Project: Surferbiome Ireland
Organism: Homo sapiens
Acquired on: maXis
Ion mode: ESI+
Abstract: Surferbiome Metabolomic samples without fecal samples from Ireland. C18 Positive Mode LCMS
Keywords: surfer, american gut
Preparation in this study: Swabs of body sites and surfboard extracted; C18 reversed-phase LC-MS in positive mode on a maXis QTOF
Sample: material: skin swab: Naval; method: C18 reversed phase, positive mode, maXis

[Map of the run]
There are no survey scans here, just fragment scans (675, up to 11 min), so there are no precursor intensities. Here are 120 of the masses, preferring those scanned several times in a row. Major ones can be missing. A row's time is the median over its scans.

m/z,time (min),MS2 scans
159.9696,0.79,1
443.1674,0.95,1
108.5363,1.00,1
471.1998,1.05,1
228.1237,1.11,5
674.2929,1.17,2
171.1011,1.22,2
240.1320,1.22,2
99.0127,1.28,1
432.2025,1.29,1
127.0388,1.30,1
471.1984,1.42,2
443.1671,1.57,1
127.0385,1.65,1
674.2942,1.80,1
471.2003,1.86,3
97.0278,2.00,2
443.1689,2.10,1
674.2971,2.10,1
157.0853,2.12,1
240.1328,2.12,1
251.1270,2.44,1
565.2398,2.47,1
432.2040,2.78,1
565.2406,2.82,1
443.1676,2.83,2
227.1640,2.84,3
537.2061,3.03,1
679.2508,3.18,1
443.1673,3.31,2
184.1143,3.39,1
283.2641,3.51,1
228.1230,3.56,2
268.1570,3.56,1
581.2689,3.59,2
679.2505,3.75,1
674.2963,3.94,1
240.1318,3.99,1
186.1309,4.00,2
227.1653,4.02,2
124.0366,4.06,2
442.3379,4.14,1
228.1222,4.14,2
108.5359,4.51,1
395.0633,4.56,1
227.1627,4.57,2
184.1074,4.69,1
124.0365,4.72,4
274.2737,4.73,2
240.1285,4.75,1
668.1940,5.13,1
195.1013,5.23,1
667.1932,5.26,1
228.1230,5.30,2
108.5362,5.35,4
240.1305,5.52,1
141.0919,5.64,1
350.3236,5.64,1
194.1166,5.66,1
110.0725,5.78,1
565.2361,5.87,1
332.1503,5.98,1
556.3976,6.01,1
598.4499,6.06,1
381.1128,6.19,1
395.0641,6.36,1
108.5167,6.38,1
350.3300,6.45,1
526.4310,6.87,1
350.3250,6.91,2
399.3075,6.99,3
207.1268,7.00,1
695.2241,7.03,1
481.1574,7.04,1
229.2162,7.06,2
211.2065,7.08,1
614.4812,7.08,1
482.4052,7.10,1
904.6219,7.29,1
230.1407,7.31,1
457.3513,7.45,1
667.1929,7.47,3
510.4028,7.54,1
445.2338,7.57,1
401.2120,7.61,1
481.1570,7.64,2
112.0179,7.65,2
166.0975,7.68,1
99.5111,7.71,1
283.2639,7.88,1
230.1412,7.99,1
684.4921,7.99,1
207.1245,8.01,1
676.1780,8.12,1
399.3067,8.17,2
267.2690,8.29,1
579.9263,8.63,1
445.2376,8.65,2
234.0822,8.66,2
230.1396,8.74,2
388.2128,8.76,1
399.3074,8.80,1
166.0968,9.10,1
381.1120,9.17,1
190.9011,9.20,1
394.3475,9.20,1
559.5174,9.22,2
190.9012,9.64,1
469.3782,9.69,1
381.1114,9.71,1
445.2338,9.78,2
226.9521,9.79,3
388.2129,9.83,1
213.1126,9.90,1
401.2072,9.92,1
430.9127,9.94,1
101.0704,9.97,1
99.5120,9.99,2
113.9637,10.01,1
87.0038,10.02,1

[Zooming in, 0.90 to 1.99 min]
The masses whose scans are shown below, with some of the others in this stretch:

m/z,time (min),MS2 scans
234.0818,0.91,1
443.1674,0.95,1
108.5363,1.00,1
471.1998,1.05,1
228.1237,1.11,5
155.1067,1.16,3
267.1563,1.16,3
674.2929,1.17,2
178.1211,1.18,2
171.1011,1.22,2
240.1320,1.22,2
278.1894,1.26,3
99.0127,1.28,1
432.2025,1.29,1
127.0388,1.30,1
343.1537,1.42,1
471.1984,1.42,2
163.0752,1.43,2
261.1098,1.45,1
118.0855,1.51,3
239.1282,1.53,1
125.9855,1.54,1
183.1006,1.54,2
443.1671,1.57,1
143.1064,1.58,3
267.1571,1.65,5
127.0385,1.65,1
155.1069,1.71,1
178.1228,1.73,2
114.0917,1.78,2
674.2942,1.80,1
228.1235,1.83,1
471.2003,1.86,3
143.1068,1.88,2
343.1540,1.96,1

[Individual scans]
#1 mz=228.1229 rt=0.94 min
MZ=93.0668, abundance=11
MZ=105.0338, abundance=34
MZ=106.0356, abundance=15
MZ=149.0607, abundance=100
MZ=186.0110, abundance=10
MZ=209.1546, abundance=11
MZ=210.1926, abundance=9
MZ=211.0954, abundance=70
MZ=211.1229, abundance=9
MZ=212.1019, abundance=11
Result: Ion formula probably C11H18NO4+.
Fragment ions: 105.0338 = C7H5O+ | 149.0607 = C9H9O2+ | 211.0954 = C11H15O4+ (loss of NH3)

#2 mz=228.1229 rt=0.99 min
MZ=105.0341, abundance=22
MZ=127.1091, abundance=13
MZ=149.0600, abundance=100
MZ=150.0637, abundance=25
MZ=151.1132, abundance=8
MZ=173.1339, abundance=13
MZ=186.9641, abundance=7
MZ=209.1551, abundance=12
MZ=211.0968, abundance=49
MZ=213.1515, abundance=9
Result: Ion formula C11H18NO4+; adduct and structure open. A better scan would help confirm this.
Fragment ions: 105.0341 = C7H5O+ | 149.0600 = C9H9O2+ | 211.0968 = C11H15O4+ (loss of NH3)

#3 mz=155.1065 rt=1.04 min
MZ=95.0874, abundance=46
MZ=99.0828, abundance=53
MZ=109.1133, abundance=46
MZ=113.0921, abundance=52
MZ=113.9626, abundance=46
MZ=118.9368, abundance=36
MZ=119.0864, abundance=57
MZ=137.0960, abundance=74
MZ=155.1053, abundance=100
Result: Likely formula C9H14O2 ([M+H]+, ion C9H15O2+).

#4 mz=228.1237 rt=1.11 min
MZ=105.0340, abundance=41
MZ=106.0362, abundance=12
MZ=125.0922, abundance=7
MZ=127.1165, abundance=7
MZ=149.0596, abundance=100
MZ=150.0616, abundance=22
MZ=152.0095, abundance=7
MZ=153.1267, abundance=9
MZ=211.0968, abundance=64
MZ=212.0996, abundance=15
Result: Ion formula C11H18NO4+; adduct and structure open. A better scan would help confirm this.
Fragment ions: 105.0340 = C7H5O+ | 149.0596 = C9H9O2+ | 153.1267 = C10H17O+ (loss of CHNO3) | 211.0968 = C11H15O4+ (loss of NH3)

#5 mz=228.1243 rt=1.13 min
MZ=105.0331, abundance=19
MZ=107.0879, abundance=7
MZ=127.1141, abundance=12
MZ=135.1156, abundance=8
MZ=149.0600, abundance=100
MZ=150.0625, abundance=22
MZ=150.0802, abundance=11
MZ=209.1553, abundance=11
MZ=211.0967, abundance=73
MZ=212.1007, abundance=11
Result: Ion formula probably C11H18NO4+.
Fragment ions: 105.0331 = C7H5O+ | 149.0600 = C9H9O2+ | 211.0967 = C11H15O4+ (loss of NH3)

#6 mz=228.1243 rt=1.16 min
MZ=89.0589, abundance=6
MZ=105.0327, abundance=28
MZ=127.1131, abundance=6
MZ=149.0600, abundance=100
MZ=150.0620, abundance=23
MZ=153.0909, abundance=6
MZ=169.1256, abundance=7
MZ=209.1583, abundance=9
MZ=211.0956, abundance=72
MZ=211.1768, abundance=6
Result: Ion formula C11H18NO4+; adduct and structure open. A better scan would help confirm this.
Fragment ions: 89.0589 = C4H9O2+ (loss of C7H9NO2) | 105.0327 = C7H5O+ | 149.0600 = C9H9O2+ | 153.0909 = C9H13O2+ (loss of C2H5NO2) | 211.0956 = C11H15O4+ (loss of NH3)

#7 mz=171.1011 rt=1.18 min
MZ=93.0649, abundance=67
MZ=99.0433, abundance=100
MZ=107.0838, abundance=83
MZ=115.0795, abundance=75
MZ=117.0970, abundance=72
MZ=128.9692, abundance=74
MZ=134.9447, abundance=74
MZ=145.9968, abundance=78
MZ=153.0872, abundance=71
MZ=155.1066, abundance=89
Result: Precursor loses CH2O2 + H2O to 107.0838. Formula: undetermined. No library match.

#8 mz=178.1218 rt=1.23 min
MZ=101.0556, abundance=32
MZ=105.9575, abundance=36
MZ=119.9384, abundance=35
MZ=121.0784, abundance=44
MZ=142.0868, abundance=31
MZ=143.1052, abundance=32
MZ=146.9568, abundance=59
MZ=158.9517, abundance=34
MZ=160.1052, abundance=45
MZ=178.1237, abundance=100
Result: Ion formula probably C11H16NO+. A better scan would help confirm this. Some main peaks are unassigned, so the spectrum may be mixed.

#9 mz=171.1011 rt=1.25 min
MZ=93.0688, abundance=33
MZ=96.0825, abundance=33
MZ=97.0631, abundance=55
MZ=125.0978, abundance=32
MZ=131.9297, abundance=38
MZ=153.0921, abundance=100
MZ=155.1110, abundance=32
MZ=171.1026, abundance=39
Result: Ion formula probably C9H15O3+. A better scan would help confirm this.

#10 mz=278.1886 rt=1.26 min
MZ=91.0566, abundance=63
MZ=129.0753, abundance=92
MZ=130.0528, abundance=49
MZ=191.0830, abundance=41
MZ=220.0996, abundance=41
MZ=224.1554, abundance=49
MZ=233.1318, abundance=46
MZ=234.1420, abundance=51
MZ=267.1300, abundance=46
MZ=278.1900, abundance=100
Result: Precursor loses 3 H2O to 224.1554. Formula: undetermined. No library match.

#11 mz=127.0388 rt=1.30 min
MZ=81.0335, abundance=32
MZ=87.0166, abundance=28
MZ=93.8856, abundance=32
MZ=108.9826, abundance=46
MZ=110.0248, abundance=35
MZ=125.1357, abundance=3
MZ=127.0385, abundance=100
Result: Ion formula probably C6H7O3+.

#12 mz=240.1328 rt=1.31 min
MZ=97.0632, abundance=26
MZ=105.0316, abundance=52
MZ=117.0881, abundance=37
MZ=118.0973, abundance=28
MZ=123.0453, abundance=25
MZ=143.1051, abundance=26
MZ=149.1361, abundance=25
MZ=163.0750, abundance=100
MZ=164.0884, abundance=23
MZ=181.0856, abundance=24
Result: By mass alone: 118.0973 C4H12N3O+. Formula: undetermined. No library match.

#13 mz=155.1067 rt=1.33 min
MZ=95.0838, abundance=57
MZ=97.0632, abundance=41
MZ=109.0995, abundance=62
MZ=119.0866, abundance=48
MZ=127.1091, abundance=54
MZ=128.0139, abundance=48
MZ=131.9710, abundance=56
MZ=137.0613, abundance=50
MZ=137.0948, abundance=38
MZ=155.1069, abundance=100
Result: Ion formula C9H15O2+; adduct and structure open. A better scan would help confirm this. Some main peaks are unassigned, so the spectrum may be mixed.

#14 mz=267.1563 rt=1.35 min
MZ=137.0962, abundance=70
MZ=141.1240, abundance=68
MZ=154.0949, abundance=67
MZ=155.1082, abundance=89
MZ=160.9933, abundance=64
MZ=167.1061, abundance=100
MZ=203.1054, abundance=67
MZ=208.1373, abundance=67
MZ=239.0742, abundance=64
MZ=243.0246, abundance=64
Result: Ion formula probably C13H24NaO4+. A better scan would help confirm this. Some main peaks are unassigned, so the spectrum may be mixed.

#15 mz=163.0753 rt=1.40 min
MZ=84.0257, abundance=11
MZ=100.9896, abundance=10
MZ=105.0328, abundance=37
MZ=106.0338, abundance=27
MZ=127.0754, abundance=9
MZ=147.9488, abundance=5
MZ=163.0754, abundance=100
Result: Ion formula probably C10H11O2+. May be an in-source fragment.

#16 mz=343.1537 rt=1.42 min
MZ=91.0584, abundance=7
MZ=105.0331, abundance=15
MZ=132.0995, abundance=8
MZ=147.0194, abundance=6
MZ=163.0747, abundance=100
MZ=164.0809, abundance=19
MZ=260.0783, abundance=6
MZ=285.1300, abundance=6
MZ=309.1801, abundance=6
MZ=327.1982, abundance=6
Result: Likely Di(propylene glycol) dibenzoate, CC(COCC(C)OC(=O)c1ccccc1)OC(=O)c1ccccc1 (C20H22O5, [M+H]+).
Fragment ions: 105.0331 = C7H5O+ benzoyl | 163.0747 = C10H11O2+ (loss of C10H12O3)
Possible structures for C20H22O5 [M+H]+ (probability): Di(propylene glycol) dibenzoate, CC(COCC(C)OC(=O)c1ccccc1)OC(=O)c1ccccc1, p=0.71 | 3-(2-benzoyloxypropoxy)propyl benzoate, CC(COCCCOC(=O)c1ccccc1)OC(=O)c1ccccc1, p=0.05 | 2-(2-benzoyloxypropoxy)propyl benzoate, CC(COC(=O)c1ccccc1)OCC(C)OC(=O)c1ccccc1, p=0.04 | other, p=0.20

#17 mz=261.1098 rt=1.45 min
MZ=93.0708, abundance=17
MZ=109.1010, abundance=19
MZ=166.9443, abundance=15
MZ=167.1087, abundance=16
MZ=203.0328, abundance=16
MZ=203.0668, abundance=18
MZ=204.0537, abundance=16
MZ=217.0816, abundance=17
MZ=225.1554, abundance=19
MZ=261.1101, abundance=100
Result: Ion formula probably C13H18NaO4+. A better scan would help confirm this.

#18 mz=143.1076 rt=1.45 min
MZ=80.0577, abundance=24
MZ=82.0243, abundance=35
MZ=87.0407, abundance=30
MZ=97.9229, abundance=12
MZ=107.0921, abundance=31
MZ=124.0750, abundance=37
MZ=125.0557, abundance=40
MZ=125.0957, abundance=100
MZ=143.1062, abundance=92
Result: Ion formula probably C8H15O2+.

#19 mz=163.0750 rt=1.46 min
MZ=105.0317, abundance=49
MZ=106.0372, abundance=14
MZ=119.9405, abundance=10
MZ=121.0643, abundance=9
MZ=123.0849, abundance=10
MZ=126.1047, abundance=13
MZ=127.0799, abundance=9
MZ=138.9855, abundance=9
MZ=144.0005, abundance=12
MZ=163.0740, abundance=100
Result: Ion formula C10H11O2+; adduct and structure open. A better scan would help confirm this.

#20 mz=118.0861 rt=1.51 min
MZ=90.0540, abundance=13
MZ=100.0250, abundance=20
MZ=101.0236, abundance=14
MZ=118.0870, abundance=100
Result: Ion formula probably C5H12NO2+.

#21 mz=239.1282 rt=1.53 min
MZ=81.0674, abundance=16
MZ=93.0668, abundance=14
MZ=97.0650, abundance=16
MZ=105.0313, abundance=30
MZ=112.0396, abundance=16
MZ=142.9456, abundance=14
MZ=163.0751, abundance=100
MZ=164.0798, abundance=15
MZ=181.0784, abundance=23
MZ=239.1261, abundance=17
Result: Likely formula C13H18O4 ([M+H]+, ion C13H19O4+). Some main peaks are unassigned, so the spectrum may be mixed.

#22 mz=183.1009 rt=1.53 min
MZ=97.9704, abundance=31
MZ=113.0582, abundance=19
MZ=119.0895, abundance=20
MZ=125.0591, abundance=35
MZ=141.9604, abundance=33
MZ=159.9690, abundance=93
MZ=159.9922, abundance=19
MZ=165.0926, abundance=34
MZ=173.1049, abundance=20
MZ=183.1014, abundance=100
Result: Ion formula probably C10H15O3+. A better scan would help confirm this. Some main peaks are unassigned, so the spectrum may be mixed.

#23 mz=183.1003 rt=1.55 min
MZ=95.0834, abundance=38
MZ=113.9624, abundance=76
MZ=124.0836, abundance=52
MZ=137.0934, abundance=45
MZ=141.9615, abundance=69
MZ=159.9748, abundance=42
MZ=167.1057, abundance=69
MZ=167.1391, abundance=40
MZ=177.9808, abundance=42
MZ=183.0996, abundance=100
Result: Ion formula probably C6H11N6O+. A better scan would help confirm this. Some main peaks are unassigned, so the spectrum may be mixed.

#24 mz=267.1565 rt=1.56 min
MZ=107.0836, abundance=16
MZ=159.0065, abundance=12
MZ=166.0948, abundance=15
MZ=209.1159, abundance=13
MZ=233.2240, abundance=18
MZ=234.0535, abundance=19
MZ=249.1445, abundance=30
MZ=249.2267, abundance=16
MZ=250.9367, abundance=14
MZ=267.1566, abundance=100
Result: Ion formula probably C13H24NaO4+. A better scan would help confirm this.

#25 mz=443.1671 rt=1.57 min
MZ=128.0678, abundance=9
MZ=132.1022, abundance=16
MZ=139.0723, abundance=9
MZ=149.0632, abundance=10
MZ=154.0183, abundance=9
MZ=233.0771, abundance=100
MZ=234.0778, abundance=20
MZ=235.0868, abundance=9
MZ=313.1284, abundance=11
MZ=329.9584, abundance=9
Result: Ion formula probably C22H28NaO8+. A better scan would help confirm this.
Fragment ions: 139.0723 = C6H12NaO2+ | 233.0771 = C11H14NaO4+ | 313.1284 = C15H21O7+ (loss of C7H7NaO)

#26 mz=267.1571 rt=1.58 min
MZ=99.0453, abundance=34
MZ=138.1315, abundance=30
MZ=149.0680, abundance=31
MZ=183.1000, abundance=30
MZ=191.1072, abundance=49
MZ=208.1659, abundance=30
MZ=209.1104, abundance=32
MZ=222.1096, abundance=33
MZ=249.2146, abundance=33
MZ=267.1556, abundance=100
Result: Ion formula probably C13H24NaO4+. A better scan would help confirm this. Some main peaks are unassigned, so the spectrum may be mixed.

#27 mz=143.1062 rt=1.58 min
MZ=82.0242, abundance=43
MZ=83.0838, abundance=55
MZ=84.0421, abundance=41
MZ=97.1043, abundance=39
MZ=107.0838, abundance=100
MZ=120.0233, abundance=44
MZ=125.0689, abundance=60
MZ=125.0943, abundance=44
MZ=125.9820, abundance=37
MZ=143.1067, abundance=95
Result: Ion formula probably C8H15O2+.

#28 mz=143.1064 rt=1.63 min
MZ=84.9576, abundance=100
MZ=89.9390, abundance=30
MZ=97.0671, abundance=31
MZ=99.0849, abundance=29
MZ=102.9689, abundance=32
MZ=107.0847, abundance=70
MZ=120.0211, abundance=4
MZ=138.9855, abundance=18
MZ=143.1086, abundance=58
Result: Precursor loses 2 H2O to 107.0847. Formula: undetermined. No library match.

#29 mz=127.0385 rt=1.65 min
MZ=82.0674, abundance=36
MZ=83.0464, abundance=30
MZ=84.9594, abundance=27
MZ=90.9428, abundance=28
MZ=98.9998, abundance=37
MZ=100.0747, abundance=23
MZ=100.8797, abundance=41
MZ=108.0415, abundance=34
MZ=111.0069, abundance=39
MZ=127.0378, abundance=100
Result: Ion formula probably C6H7O3+. A better scan would help confirm this.

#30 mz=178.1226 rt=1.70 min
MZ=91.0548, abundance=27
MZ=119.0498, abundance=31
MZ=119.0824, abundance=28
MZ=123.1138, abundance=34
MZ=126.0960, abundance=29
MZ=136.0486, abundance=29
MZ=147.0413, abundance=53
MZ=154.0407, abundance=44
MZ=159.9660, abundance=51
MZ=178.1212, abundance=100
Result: Precursor loses C3H9N to 119.0498. By mass alone: 91.0548 C7H7+. Often a marker: 91.0548 (benzyl or tropylium); isomers are possible. Formula: undetermined. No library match.

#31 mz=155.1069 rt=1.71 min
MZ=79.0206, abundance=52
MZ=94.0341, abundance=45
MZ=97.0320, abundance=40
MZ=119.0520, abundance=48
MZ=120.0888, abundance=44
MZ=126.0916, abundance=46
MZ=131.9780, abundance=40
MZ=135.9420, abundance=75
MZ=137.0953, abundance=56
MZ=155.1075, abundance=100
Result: Ion formula probably C9H15O2+. Some main peaks are unassigned, so the spectrum may be mixed.

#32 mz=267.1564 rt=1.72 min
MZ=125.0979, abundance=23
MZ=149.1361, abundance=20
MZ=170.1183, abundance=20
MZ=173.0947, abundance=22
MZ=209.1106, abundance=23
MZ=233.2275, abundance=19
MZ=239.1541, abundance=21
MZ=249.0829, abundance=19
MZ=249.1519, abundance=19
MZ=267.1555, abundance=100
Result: Ion formula probably C13H24NaO4+. A better scan would help confirm this. Some main peaks are unassigned, so the spectrum may be mixed.

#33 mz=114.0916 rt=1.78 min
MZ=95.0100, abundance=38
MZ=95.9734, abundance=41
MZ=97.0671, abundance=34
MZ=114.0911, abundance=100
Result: Ion formula C6H12NO+; adduct and structure open.

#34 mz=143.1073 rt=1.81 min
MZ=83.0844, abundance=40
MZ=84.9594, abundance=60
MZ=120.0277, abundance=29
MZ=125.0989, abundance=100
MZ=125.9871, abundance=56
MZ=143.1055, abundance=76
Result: Likely formula C8H14O2 ([M+H]+, ion C8H15O2+).

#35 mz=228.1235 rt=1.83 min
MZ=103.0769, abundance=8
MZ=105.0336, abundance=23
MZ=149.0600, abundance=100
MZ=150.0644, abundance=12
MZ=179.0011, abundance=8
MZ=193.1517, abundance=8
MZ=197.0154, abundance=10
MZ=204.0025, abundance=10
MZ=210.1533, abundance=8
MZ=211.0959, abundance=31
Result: Ion formula C11H18NO4+; adduct and structure open.
Fragment ions: 105.0336 = C7H5O+ | 149.0600 = C9H9O2+ | 211.0959 = C11H15O4+ (loss of NH3)

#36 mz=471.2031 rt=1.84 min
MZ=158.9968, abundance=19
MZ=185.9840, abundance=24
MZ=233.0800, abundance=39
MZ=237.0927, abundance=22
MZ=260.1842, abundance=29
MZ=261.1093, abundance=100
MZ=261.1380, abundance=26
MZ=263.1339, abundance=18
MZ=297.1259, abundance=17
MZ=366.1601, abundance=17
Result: Ion formula probably C24H32NaO8+. A better scan would help confirm this.
Fragment ions: 233.0800 = C13H13O4+ | 261.1093 = C13H18NaO4+ | 297.1259 = C22H17O+

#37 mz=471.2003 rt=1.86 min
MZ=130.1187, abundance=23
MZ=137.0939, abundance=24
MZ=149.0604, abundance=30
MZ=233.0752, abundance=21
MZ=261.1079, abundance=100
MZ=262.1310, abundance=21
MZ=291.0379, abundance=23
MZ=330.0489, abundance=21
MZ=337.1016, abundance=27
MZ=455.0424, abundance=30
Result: Ion formula probably C24H32NaO8+. Some main peaks are unassigned, so the spectrum may be mixed.

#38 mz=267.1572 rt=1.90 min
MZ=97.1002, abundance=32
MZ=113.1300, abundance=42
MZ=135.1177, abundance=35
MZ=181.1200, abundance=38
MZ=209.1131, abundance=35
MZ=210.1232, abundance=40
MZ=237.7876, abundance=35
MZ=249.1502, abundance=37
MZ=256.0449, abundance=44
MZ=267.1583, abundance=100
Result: Ion formula probably C13H24NaO4+. A better scan would help confirm this.

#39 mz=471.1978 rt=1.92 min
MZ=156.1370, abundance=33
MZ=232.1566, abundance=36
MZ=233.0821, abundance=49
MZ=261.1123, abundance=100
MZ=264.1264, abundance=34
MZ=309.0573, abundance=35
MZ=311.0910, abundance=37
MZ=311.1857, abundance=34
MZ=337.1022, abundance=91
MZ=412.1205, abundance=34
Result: Ion formula probably C24H32NaO8+. A better scan would help confirm this.

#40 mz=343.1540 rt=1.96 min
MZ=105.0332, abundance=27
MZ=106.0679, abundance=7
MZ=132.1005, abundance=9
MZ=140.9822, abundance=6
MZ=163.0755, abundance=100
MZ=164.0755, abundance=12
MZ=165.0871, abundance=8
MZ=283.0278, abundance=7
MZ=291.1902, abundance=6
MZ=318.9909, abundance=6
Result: [M+H]+ of C20H22O5; best candidate, uncertain: Di(propylene glycol) dibenzoate, CC(COCC(C)OC(=O)c1ccccc1)OC(=O)c1ccccc1.
Fragment ions: 105.0332 = C7H5O+ | 163.0755 = C10H11O2+ (loss of C10H12O3)
Possible structures for C20H22O5 [M+H]+ (probability): Di(propylene glycol) dibenzoate, CC(COCC(C)OC(=O)c1ccccc1)OC(=O)c1ccccc1, p=0.54 | 2-(2-benzoyloxypropoxy)propyl benzoate, CC(COC(=O)c1ccccc1)OCC(C)OC(=O)c1ccccc1, p=0.09 | 3-(3-benzoyloxypropoxy)propyl benzoate, O=C(OCCCOCCCOC(=O)c1ccccc1)c1ccccc1, p=0.06 | other, p=0.31

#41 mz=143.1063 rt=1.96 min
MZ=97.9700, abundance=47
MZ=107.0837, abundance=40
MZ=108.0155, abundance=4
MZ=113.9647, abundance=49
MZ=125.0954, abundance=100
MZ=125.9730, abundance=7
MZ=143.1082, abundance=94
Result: Precursor loses H2O to 125.0954, 2 H2O to 107.0837. Formula: undetermined. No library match.

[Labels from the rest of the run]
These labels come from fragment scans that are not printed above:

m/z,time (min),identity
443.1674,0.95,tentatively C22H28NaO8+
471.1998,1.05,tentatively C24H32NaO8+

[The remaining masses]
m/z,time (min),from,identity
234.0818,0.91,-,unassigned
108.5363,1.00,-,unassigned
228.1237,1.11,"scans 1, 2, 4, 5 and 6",tentatively C11H18NO4+
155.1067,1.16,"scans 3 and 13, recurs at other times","probably C9H14O2 [M+H]+ (perhaps background, or a peak's tail)"
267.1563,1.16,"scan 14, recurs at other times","tentatively C13H24NaO4+ (the spectrum may be mixed) (perhaps background, or a peak's tail)"
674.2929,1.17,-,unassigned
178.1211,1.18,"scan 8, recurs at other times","tentatively C11H16NO+ (the spectrum may be mixed) (perhaps background, or a peak's tail)"
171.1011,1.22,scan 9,tentatively C9H15O3+
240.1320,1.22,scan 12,unassigned
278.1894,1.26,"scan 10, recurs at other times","unassigned (perhaps background, or a peak's tail)"
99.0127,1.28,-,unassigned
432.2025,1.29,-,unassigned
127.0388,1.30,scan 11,tentatively C6H7O3+
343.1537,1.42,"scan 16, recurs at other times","likely Di(propylene glycol) dibenzoate, C20H22O5 [M+H]+, usually a lab contaminant (perhaps background, or a peak's tail)"
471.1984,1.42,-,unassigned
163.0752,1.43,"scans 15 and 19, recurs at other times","tentatively C10H11O2+ (perhaps background, or a peak's tail)"
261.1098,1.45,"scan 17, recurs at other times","tentatively C13H18NaO4+ (perhaps background, or a peak's tail)"
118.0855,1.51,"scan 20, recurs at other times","tentatively C5H12NO2+ (perhaps background, or a peak's tail)"
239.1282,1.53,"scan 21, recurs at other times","probably C13H18O4 [M+H]+ (the spectrum may be mixed) (perhaps background, or a peak's tail)"
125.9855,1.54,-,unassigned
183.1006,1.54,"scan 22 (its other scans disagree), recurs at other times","tentatively C10H15O3+ (the spectrum may be mixed) (perhaps background, or a peak's tail)"
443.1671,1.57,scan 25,tentatively C22H28NaO8+
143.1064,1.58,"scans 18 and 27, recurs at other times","tentatively C8H15O2+ (perhaps background, or a peak's tail)"
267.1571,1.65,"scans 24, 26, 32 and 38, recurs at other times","tentatively C13H24NaO4+ (perhaps background, or a peak's tail)"
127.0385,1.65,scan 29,tentatively C6H7O3+
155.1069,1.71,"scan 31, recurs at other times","tentatively C9H15O2+ (the spectrum may be mixed) (perhaps background, or a peak's tail)"
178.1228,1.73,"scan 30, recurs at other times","unassigned (perhaps background, or a peak's tail)"
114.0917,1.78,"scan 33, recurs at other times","probably C6H12NO+ (perhaps background, or a peak's tail)"
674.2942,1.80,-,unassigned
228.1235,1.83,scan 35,C11H18NO4+
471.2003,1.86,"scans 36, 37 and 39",tentatively C24H32NaO8+
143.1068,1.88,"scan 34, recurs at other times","probably C8H14O2 [M+H]+ (perhaps background, or a peak's tail)"
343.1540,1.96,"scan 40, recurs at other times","tentatively Di(propylene glycol) dibenzoate, C20H22O5 [M+H]+, usually a lab contaminant (perhaps background, or a peak's tail)"